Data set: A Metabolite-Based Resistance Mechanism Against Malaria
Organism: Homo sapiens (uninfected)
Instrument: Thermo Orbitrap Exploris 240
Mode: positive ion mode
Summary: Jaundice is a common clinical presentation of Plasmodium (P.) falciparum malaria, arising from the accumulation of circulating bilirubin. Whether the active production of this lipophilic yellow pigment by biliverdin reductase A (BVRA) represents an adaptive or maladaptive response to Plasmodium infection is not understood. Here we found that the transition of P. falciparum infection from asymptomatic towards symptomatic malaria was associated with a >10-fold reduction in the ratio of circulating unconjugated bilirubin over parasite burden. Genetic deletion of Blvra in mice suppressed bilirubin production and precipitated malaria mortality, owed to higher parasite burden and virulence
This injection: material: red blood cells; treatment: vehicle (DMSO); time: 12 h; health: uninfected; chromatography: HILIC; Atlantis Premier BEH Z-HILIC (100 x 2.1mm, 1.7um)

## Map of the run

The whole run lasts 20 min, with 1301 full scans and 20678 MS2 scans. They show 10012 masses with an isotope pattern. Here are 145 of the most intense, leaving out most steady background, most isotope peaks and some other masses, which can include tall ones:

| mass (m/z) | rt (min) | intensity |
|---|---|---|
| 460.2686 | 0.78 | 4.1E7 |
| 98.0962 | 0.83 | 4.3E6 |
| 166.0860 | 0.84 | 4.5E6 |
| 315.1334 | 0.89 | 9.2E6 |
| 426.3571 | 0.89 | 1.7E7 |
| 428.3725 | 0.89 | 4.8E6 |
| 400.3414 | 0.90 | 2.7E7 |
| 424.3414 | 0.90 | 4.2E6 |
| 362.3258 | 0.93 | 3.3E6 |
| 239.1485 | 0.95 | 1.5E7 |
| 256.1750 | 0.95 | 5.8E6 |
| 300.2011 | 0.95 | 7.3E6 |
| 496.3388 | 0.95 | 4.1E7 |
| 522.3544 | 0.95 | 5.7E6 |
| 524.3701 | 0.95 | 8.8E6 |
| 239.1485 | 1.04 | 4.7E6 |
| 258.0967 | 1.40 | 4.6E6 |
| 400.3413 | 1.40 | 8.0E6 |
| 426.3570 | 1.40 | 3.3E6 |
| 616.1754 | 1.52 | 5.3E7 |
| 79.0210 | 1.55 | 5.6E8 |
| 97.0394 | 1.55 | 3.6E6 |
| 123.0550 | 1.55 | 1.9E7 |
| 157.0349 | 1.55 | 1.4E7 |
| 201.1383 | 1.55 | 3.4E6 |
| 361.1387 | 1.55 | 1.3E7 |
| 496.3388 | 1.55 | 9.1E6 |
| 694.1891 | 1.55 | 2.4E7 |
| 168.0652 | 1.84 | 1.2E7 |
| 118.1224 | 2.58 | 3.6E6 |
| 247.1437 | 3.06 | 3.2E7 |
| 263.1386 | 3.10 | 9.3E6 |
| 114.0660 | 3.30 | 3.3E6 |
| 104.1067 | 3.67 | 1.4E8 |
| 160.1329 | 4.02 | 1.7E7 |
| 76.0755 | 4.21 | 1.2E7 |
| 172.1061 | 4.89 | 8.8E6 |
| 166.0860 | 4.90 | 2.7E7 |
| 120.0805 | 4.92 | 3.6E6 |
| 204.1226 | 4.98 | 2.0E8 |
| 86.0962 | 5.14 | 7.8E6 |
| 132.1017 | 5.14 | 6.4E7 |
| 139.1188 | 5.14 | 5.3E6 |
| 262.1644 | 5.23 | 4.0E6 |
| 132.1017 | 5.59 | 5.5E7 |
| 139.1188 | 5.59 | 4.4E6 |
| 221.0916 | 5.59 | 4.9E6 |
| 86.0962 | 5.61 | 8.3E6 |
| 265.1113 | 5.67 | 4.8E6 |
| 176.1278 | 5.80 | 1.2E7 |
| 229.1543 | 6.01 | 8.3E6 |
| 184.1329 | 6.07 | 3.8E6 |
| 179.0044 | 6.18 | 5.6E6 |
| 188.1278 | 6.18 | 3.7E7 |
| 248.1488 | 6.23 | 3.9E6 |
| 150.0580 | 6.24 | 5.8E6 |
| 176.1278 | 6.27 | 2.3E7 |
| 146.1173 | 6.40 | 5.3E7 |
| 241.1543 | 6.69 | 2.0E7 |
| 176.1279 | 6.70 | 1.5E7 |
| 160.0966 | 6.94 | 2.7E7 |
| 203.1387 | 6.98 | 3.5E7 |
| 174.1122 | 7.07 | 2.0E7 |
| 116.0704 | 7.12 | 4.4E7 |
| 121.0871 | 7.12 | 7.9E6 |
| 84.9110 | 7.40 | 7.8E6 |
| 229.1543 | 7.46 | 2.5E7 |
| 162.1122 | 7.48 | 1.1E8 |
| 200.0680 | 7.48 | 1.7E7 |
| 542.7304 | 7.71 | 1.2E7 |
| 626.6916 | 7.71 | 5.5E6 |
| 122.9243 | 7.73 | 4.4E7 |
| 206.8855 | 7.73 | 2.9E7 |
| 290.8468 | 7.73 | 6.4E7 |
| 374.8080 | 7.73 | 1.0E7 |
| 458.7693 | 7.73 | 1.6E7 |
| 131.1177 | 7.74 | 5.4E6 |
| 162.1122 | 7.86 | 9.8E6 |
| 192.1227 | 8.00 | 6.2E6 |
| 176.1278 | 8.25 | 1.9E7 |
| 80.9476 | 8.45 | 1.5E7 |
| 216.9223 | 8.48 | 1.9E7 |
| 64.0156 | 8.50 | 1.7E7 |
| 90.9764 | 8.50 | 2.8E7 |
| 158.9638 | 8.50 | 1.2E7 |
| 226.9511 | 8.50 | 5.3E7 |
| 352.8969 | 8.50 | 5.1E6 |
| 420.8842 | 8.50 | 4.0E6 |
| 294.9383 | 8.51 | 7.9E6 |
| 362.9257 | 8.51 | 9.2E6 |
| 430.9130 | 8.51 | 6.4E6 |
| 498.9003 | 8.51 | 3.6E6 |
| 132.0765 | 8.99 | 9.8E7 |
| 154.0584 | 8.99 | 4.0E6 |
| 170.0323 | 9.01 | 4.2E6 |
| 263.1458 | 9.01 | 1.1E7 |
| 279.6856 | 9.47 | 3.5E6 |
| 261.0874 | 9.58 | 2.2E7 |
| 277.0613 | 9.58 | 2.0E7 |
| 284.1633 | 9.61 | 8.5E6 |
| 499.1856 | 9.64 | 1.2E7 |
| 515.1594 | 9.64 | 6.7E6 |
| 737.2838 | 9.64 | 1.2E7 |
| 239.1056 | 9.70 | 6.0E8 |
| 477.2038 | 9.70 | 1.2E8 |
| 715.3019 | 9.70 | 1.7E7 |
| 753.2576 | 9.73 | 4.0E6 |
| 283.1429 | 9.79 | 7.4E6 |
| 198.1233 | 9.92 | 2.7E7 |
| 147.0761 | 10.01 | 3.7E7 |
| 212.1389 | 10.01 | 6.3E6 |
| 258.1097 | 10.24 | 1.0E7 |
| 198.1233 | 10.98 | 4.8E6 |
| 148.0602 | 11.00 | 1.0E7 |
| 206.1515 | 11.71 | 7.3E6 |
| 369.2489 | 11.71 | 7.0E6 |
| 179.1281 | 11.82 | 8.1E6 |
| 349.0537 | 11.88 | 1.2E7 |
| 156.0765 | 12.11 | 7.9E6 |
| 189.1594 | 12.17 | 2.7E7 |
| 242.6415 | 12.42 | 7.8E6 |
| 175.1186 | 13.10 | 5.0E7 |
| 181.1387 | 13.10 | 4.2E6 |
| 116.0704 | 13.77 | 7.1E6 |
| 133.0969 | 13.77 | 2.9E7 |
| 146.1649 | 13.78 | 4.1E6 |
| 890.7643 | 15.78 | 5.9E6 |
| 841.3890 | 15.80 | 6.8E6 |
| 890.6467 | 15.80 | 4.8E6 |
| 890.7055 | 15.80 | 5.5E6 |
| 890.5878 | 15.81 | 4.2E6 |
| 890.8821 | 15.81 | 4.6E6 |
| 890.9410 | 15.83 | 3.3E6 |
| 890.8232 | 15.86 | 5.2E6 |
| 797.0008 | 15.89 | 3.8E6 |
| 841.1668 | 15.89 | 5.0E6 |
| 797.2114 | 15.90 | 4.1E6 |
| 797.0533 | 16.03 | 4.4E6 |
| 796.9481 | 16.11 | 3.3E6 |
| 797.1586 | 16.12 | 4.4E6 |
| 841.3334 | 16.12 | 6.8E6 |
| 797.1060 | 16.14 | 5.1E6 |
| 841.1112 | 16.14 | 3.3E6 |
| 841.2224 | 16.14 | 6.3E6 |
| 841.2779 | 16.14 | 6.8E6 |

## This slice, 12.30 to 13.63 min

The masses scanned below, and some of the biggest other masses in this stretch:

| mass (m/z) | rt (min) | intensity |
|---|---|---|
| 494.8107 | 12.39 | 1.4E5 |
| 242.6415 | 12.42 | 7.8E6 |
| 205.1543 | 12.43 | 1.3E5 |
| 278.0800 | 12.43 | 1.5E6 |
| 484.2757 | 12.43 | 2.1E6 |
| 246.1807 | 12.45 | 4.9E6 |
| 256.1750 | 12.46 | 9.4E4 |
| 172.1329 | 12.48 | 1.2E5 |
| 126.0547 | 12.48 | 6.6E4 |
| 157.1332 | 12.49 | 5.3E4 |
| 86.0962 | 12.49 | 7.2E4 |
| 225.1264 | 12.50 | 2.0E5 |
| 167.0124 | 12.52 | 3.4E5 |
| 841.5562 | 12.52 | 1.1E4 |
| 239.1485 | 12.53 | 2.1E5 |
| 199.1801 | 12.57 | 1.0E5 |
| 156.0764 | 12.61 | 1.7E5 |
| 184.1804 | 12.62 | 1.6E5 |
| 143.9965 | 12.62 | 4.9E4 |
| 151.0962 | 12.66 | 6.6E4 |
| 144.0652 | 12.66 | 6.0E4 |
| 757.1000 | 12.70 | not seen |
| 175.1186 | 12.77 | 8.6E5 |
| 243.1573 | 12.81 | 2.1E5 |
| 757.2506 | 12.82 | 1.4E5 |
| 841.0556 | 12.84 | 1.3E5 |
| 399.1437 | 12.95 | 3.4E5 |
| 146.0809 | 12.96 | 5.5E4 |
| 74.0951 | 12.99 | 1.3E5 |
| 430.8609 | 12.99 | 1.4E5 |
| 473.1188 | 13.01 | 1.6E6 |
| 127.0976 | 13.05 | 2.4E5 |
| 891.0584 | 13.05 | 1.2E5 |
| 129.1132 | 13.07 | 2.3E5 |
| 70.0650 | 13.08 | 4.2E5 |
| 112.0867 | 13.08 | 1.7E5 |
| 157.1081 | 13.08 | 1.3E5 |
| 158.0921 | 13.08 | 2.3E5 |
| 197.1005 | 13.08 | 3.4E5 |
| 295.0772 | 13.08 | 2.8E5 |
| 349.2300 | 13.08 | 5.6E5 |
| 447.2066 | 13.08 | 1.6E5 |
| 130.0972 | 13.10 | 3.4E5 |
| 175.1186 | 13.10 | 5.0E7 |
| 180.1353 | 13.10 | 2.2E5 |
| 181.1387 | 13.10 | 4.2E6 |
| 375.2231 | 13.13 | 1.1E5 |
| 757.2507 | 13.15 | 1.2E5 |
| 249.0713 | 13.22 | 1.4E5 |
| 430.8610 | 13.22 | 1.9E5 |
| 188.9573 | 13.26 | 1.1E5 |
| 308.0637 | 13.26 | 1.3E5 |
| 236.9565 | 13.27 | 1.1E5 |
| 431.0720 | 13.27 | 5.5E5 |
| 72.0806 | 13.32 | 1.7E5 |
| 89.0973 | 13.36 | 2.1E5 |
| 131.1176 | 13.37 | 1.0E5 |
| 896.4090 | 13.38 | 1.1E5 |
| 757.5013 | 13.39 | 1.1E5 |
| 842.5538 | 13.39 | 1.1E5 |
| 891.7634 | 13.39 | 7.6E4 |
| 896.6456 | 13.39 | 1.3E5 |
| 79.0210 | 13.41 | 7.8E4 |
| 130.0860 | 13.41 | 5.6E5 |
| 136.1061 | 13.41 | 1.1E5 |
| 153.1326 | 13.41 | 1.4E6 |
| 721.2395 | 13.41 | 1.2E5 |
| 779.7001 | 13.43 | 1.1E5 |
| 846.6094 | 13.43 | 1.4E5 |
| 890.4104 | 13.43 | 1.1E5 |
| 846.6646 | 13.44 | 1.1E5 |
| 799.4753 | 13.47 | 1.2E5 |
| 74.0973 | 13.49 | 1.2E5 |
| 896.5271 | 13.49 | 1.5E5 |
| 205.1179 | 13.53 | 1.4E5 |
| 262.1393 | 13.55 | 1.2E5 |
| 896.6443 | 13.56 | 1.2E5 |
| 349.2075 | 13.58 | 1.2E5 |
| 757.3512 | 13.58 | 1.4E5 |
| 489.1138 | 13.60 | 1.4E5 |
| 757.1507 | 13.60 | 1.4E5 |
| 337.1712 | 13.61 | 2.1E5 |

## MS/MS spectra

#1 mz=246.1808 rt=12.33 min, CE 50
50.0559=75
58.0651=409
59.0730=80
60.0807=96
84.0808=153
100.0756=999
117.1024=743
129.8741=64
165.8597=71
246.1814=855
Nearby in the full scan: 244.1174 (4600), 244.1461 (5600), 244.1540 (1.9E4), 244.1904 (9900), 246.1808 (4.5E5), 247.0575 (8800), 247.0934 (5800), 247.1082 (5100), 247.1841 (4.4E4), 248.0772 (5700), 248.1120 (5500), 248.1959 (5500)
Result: [M]+ of C11H24N3O3; best candidate, uncertain: C[N+](C)(C)CC(=O)NCCCCC(N)C(=O)O. Likely class: Carboxylic acids and derivatives.
Possible structures for C11H24N3O3 [M]+ (probability): 61% C[N+](C)(C)CC(=O)NCCCCC(N)C(=O)O; 5% C[N+](C)(C)CC(=O)NC(CCCCN)C(=O)O (in silico); 34% other

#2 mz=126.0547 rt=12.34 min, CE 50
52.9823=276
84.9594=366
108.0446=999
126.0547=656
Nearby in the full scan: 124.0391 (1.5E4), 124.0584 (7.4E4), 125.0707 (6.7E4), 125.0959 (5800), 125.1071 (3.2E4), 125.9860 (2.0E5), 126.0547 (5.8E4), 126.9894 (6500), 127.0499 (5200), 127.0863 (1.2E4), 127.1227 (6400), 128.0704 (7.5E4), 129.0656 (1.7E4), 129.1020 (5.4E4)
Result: C6H8NO2+; most likely C6H7NO2 as [M+H]+. No structure assigned. The spectrum may be mixed.

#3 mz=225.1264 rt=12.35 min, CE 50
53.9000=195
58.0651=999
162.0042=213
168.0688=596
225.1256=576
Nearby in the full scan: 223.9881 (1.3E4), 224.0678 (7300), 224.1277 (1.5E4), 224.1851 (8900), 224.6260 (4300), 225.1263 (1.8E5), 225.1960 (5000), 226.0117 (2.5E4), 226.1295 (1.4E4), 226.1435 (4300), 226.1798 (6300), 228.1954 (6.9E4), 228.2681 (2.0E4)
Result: C8H21N2O3S+; most likely C8H20N2O3S as [M+H]+. No structure assigned.

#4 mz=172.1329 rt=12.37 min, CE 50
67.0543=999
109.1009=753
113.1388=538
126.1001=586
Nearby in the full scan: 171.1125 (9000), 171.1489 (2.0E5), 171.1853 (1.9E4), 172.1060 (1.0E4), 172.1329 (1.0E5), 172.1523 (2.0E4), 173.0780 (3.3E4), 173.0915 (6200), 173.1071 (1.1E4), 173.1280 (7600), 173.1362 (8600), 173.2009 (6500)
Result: Composition C9H18NO2+; not identified further. Likely class: Carboxylic acids and derivatives.

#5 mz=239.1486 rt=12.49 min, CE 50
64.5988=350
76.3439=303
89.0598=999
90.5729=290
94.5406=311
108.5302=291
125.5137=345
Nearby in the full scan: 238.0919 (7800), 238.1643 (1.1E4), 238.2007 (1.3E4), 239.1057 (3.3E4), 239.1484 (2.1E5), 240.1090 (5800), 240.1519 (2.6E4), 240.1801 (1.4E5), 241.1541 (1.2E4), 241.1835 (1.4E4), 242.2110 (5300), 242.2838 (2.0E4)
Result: Composition C10H23O6+; not identified further. This scan alone may not settle the call. Some main peaks are unassigned, so the spectrum may be mixed.

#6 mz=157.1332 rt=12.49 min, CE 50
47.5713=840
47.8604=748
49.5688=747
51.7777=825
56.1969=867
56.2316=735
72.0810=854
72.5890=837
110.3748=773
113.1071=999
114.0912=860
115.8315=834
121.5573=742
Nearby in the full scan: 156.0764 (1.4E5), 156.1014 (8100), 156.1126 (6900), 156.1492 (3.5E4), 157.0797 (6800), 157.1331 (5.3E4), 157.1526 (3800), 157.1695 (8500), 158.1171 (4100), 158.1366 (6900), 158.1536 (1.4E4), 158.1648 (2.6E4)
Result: C8H17N2O+; most likely C8H16N2O as [M+H]+. No structure assigned. Some main peaks are unassigned, so the spectrum may be mixed.

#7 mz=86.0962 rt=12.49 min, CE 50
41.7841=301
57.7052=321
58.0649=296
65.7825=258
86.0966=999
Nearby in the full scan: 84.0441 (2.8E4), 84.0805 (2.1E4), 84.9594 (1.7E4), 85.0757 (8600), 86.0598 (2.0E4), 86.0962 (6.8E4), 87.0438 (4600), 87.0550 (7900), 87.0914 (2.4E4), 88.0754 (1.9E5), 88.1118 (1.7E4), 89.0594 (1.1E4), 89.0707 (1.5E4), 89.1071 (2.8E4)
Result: Composition C5H12N+; not identified further. This scan alone may not settle the call.

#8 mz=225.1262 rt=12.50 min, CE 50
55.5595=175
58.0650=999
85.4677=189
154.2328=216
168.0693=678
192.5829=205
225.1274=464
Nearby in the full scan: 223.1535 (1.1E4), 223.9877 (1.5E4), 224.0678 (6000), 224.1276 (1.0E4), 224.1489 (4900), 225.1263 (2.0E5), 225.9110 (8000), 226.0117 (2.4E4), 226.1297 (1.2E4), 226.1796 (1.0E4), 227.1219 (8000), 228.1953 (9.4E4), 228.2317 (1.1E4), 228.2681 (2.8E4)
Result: Composition C8H21N2O3S+; not identified further. Likely class: Organic sulfonic acids and derivatives.

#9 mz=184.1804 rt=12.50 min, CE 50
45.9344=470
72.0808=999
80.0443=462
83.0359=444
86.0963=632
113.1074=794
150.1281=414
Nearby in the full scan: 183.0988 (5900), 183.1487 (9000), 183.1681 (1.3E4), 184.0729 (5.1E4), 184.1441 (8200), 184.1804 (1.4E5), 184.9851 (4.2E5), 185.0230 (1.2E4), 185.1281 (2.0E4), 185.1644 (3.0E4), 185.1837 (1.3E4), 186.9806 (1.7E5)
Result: Ion formula probably C10H22N3+.
Possible structures for C10H21N3 [M+H]+ (probability): 11% CC(C)CNCC(=N)N1CC(C)C1; 89% other

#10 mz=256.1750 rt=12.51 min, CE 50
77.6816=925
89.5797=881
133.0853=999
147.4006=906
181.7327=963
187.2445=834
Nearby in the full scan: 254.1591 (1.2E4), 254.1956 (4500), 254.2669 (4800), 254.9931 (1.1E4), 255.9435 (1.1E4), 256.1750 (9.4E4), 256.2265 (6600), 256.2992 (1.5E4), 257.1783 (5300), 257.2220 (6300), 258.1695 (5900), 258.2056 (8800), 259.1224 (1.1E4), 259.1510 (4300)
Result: Composition C10H26NO6+; not identified further. This ion alone may not settle the call. Some main peaks are unassigned, so the spectrum may be mixed.

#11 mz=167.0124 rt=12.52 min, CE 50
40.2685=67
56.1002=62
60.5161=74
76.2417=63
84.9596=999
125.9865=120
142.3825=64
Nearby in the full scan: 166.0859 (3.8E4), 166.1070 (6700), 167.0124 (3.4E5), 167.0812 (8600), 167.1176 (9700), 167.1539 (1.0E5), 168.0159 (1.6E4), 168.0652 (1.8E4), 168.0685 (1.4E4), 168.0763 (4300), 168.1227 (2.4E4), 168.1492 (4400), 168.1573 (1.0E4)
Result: Likely inorganic or metal-containing ion. This scan alone may not settle the call.

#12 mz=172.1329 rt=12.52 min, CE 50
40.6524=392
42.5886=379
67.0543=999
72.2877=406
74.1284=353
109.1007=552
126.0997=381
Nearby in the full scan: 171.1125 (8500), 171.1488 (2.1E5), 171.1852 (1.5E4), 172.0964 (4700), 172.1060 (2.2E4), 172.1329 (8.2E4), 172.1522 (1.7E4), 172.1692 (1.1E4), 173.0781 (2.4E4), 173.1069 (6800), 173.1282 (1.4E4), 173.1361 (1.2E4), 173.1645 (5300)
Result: Composition C9H18NO2+; not identified further. Some main peaks are unassigned, so the spectrum may be mixed.

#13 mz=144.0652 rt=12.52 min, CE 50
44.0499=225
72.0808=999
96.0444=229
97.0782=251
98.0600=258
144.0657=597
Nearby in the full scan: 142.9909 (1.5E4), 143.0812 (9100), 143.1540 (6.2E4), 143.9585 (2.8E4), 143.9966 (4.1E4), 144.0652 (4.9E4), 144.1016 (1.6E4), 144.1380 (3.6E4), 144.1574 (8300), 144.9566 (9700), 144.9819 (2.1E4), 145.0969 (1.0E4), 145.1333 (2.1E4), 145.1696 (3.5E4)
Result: C6H10NO3+; most likely C6H9NO3 as [M+H]+. No structure assigned. The spectrum may be mixed.
Possible structures for C6H9NO3 [M+H]+ (probability): 35% Trimethadione, CN1C(=O)OC(C)(C)C1=O; 65% other

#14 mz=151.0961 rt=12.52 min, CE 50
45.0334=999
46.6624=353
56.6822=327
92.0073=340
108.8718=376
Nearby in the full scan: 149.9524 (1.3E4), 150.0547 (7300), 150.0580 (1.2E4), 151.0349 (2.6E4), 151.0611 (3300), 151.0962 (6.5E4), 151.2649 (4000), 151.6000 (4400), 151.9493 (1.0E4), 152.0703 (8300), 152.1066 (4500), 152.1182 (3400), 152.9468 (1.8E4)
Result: C6H15O4+; most likely C6H14O4 as [M+H]+. No structure assigned. Some main peaks are unassigned, so the spectrum may be mixed.

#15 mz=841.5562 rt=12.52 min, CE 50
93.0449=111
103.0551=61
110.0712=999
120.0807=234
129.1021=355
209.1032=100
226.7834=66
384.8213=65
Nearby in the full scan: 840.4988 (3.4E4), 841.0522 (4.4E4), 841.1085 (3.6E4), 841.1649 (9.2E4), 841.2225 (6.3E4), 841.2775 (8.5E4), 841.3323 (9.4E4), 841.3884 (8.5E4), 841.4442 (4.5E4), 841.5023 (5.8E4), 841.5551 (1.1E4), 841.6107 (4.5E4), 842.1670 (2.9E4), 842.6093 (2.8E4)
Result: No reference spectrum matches. No formula scored well. Fragments with one fitting formula: 129.1021 C6H13N2O+, 120.0807 C8H10N+, 110.0712 C5H8N3+, 93.0449 C5H5N2+. The spectrum may be mixed.

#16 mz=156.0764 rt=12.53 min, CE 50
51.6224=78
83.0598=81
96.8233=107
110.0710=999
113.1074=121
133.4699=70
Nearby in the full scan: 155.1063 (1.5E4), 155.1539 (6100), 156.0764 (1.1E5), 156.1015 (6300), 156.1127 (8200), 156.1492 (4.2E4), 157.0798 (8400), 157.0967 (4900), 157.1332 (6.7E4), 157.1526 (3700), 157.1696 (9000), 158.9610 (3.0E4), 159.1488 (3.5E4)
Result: Likely histidine, NC(Cc1c[nH]cn1)C(=O)O (C6H9N3O2, [M+H]+).
Possible structures for C6H9N3O2 [M+H]+ (probability): 86% histidine, NC(Cc1c[nH]cn1)C(=O)O; 14% other

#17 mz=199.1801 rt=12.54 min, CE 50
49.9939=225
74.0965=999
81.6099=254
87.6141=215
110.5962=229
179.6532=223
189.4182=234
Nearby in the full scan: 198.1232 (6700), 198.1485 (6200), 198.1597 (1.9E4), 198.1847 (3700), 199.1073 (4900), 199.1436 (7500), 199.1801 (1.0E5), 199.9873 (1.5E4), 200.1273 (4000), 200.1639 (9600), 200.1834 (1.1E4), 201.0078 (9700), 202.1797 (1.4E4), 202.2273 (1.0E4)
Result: Composition C11H23N2O+; not identified further. This scan alone may not settle the call. Some main peaks are unassigned, so the spectrum may be mixed.

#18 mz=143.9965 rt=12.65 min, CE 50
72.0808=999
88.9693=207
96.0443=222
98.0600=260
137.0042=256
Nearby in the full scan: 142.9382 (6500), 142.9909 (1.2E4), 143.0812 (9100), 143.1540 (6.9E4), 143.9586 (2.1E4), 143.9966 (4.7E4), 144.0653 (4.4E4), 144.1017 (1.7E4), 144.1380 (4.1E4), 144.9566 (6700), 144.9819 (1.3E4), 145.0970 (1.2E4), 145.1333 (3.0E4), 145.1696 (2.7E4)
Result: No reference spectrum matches. No formula scored well. The spectrum may be mixed.

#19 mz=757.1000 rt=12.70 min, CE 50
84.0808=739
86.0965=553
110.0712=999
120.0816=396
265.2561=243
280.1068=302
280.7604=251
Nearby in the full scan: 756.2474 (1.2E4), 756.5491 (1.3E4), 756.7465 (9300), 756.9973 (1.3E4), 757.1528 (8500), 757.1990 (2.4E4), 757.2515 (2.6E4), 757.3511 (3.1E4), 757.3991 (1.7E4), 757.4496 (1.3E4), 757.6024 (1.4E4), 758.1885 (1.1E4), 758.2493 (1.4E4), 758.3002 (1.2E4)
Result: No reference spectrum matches. No formula scored well. Fragments with one fitting formula: 110.0712 C5H8N3+, 86.0965 C5H12N+, 84.0808 C5H10N+.

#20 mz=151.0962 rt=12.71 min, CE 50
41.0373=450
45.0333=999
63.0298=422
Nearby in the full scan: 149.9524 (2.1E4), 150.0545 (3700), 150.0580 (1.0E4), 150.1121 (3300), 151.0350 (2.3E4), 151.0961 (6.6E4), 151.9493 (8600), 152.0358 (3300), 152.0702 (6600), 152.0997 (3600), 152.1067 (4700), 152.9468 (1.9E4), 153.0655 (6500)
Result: C6H15O4+; most likely C6H14O4 as [M+H]+. No structure assigned.
Possible structures for C6H14O4 [M+H]+ (probability): 35% Triethylene glycol, OCCOCCOCCO; 3% 2,4-dimethoxybutane-1,3-diol, COCC(O)C(CO)OC; 62% other

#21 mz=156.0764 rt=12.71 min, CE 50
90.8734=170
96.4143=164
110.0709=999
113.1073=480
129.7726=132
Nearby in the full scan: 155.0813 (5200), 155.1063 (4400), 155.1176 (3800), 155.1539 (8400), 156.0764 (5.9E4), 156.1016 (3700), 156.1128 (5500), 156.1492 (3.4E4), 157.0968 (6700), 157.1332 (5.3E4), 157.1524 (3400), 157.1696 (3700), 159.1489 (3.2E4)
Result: C6H10N3O2+; most likely C6H9N3O2 as [M+H]+. No structure assigned.
Possible structures for C6H9N3O2 [M+H]+ (probability): 37% histidine, NC(Cc1c[nH]cn1)C(=O)O; 63% other

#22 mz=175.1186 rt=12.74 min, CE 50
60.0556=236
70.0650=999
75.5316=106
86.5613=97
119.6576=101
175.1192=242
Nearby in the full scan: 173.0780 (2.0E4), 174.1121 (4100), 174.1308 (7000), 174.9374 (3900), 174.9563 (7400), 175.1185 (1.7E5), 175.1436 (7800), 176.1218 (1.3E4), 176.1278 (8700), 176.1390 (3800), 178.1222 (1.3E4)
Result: Tentatively Arginine, NC(N)=NCCCC(N)C(=O)O or a related isomer (C6H14N4O2, [M+H]+).
Possible structures for C6H14N4O2 [M+H]+ (probability): 37% Arginine, NC(N)=NCCCC(N)C(=O)O; 63% other

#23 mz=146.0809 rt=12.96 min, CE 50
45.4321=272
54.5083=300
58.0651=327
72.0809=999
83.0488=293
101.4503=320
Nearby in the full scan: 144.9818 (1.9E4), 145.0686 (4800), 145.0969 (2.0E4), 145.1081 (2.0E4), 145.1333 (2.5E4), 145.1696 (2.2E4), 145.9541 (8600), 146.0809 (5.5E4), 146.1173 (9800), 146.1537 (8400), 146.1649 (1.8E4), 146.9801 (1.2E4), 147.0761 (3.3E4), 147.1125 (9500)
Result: C6H12NO3+; most likely C6H11NO3 as [M+H]+. No structure assigned.

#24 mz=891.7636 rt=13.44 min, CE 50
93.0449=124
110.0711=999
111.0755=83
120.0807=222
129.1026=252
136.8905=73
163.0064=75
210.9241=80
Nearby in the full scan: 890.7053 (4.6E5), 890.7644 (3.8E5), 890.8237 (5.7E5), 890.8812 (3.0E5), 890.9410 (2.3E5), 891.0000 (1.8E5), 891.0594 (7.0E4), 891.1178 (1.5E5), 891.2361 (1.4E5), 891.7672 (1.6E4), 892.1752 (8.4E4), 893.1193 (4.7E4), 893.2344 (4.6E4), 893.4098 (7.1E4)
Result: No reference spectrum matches. No formula scored well. Fragments with one fitting formula: 120.0807 C8H10N+, 110.0711 C5H8N3+, 93.0449 C5H5N2+. The spectrum may be mixed.

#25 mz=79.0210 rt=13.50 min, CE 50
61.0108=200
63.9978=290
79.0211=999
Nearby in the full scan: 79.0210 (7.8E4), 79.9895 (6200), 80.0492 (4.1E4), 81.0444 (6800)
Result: Likely Dimethyl sulfoxide, C[S+](C)[O-] (C2H6OS, [M+H]+).
Possible structures for C2H6OS [M+H]+ (probability): 90% Dimethyl sulfoxide, C[S+](C)[O-]; 10% other

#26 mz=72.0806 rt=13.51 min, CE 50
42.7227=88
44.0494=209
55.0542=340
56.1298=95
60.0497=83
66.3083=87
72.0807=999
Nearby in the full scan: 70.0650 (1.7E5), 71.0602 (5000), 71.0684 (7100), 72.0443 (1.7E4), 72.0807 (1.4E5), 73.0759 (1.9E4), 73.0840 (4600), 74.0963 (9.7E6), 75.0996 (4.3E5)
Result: C4H10N+; most likely C4H9N as [M+H]+. No structure assigned.
Possible structures for C4H9N [M+H]+ (probability): 18% Pyrrolidine, C1CCNC1; 82% other

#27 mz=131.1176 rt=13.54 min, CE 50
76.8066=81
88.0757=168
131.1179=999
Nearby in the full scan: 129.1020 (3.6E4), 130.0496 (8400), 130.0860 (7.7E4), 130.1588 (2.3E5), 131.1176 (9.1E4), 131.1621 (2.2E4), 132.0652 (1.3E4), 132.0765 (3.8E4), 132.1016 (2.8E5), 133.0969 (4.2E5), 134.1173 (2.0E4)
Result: C6H15N2O+; most likely C6H14N2O as [M+H]+. No structure assigned. This scan alone may not settle the call.

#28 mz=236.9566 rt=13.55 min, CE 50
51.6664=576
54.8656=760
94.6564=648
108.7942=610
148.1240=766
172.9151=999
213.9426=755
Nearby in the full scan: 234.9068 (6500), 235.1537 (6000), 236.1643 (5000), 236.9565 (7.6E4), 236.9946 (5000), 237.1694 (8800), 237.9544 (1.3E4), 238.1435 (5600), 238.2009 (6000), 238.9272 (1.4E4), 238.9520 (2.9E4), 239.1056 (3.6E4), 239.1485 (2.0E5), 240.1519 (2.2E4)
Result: Likely inorganic or metal-containing ion. This scan alone may not settle the call.

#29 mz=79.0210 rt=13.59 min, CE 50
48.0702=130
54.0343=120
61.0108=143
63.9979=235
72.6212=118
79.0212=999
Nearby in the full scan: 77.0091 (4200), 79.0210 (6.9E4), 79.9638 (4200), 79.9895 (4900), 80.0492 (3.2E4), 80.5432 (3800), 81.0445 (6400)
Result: Tentatively Dimethyl sulfoxide, C[S+](C)[O-] or a related isomer (C2H6OS, [M+H]+).
Possible structures for C2H6OS [M+H]+ (probability): 43% Dimethyl sulfoxide, C[S+](C)[O-]; 9% 2-Mercaptoethanol, OCCS; 48% other

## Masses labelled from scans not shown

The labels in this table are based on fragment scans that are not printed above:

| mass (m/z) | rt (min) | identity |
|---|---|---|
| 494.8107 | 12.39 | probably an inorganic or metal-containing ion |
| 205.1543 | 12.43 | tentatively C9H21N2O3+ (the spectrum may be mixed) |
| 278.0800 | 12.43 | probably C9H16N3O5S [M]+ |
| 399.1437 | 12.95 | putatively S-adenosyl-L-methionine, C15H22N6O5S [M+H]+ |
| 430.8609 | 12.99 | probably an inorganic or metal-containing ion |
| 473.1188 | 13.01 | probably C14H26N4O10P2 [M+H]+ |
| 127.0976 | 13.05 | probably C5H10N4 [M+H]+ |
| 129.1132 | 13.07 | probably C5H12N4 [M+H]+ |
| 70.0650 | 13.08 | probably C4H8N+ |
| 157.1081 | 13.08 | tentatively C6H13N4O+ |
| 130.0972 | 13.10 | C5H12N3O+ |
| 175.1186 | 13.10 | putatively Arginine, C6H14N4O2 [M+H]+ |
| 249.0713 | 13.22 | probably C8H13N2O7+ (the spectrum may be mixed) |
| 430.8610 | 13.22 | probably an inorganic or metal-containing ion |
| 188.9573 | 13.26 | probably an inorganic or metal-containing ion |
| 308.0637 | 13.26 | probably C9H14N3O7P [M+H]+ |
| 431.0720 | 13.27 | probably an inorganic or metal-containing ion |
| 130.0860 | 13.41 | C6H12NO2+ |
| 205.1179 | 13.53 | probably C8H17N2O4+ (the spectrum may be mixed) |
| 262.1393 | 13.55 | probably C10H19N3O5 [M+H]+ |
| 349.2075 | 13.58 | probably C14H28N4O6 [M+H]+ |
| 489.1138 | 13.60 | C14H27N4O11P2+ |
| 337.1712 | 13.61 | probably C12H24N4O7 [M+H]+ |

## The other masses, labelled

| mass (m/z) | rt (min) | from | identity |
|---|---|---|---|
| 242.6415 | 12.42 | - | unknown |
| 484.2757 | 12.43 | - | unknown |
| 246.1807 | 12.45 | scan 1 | tentatively C[N+](C)(C)CC(=O)NCCCCC(N)C(=O)O, C11H24N3O3 [M]+ |
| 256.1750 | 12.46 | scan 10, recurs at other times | probably C10H26NO6+ (the spectrum may be mixed) (perhaps background, or a peak's tail) |
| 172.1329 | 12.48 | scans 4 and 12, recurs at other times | C9H18NO2+ (perhaps background, or a peak's tail) |
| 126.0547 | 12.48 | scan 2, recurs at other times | probably C6H7NO2 [M+H]+ (the spectrum may be mixed) (perhaps background, or a peak's tail) |
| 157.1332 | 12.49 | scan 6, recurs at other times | probably C8H16N2O [M+H]+ (the spectrum may be mixed) (perhaps background, or a peak's tail) |
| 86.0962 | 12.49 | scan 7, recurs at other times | probably C5H12N+ (perhaps background, or a peak's tail) |
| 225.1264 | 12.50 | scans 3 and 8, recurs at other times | probably C8H20N2O3S [M+H]+ (perhaps background, or a peak's tail) |
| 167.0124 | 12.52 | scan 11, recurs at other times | probably an inorganic or metal-containing ion (perhaps background, or a peak's tail) |
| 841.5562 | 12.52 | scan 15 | unknown |
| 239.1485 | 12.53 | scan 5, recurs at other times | probably C10H23O6+ (the spectrum may be mixed) (perhaps background, or a peak's tail) |
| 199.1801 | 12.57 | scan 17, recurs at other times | probably C11H23N2O+ (the spectrum may be mixed) (perhaps background, or a peak's tail) |
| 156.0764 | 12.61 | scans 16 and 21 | likely histidine, C6H9N3O2 [M+H]+ |
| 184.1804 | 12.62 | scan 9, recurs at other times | tentatively C10H22N3+ (perhaps background, or a peak's tail) |
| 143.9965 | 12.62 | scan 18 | unknown |
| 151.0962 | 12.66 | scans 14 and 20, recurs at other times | probably C6H14O4 [M+H]+ (the spectrum may be mixed) (perhaps background, or a peak's tail) |
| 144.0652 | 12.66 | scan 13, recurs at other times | probably C6H9NO3 [M+H]+ (the spectrum may be mixed) (perhaps background, or a peak's tail) |
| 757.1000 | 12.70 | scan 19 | unknown |
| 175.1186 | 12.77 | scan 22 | tentatively Arginine or an isomer, C6H14N4O2 [M+H]+ |
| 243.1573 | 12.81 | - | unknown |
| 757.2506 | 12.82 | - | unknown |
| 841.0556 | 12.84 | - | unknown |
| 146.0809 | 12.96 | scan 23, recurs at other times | probably C6H11NO3 [M+H]+ (perhaps background, or a peak's tail) |
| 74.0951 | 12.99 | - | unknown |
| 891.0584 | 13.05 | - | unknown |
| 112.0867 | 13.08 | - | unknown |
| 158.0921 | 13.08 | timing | probably [M+H-NH3]+ of the molecule that gives 175.1186 (putatively Arginine) |
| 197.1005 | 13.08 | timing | probably [M+Na]+ of the molecule that gives 175.1186 (putatively Arginine) |
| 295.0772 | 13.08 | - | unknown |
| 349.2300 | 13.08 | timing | probably [2M+H]+ of the molecule that gives 175.1186 (putatively Arginine) |
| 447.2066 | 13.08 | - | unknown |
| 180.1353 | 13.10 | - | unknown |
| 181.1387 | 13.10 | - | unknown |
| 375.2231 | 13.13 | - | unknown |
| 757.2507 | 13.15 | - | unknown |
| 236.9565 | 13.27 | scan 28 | probably an inorganic or metal-containing ion |
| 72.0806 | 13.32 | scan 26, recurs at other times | probably C4H9N [M+H]+ (perhaps background, or a peak's tail) |
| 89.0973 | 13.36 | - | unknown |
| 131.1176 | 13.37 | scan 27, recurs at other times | probably C6H14N2O [M+H]+ (perhaps background, or a peak's tail) |
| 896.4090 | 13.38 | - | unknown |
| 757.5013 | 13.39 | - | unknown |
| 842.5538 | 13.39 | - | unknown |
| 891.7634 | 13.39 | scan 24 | unknown |
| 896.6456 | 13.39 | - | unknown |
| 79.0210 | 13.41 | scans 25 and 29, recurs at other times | likely Dimethyl sulfoxide, C2H6OS [M+H]+, usually a lab contaminant (perhaps background, or a peak's tail) |
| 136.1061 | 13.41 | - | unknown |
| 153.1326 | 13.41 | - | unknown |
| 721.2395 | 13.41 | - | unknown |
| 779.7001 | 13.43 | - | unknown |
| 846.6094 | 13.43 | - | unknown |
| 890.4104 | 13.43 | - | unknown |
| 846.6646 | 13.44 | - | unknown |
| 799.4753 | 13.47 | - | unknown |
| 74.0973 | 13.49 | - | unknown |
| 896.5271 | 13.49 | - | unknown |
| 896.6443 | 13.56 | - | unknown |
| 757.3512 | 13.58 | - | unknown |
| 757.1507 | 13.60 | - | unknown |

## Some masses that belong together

- At 13.10 min, 4 masses probably come from one molecule, putatively Arginine (C6H14N4O2): 175.1186 [M+H]+, 197.1005 [M+Na]+, 349.2300 [2M+H]+ and 158.0921 [M+H-NH3]+.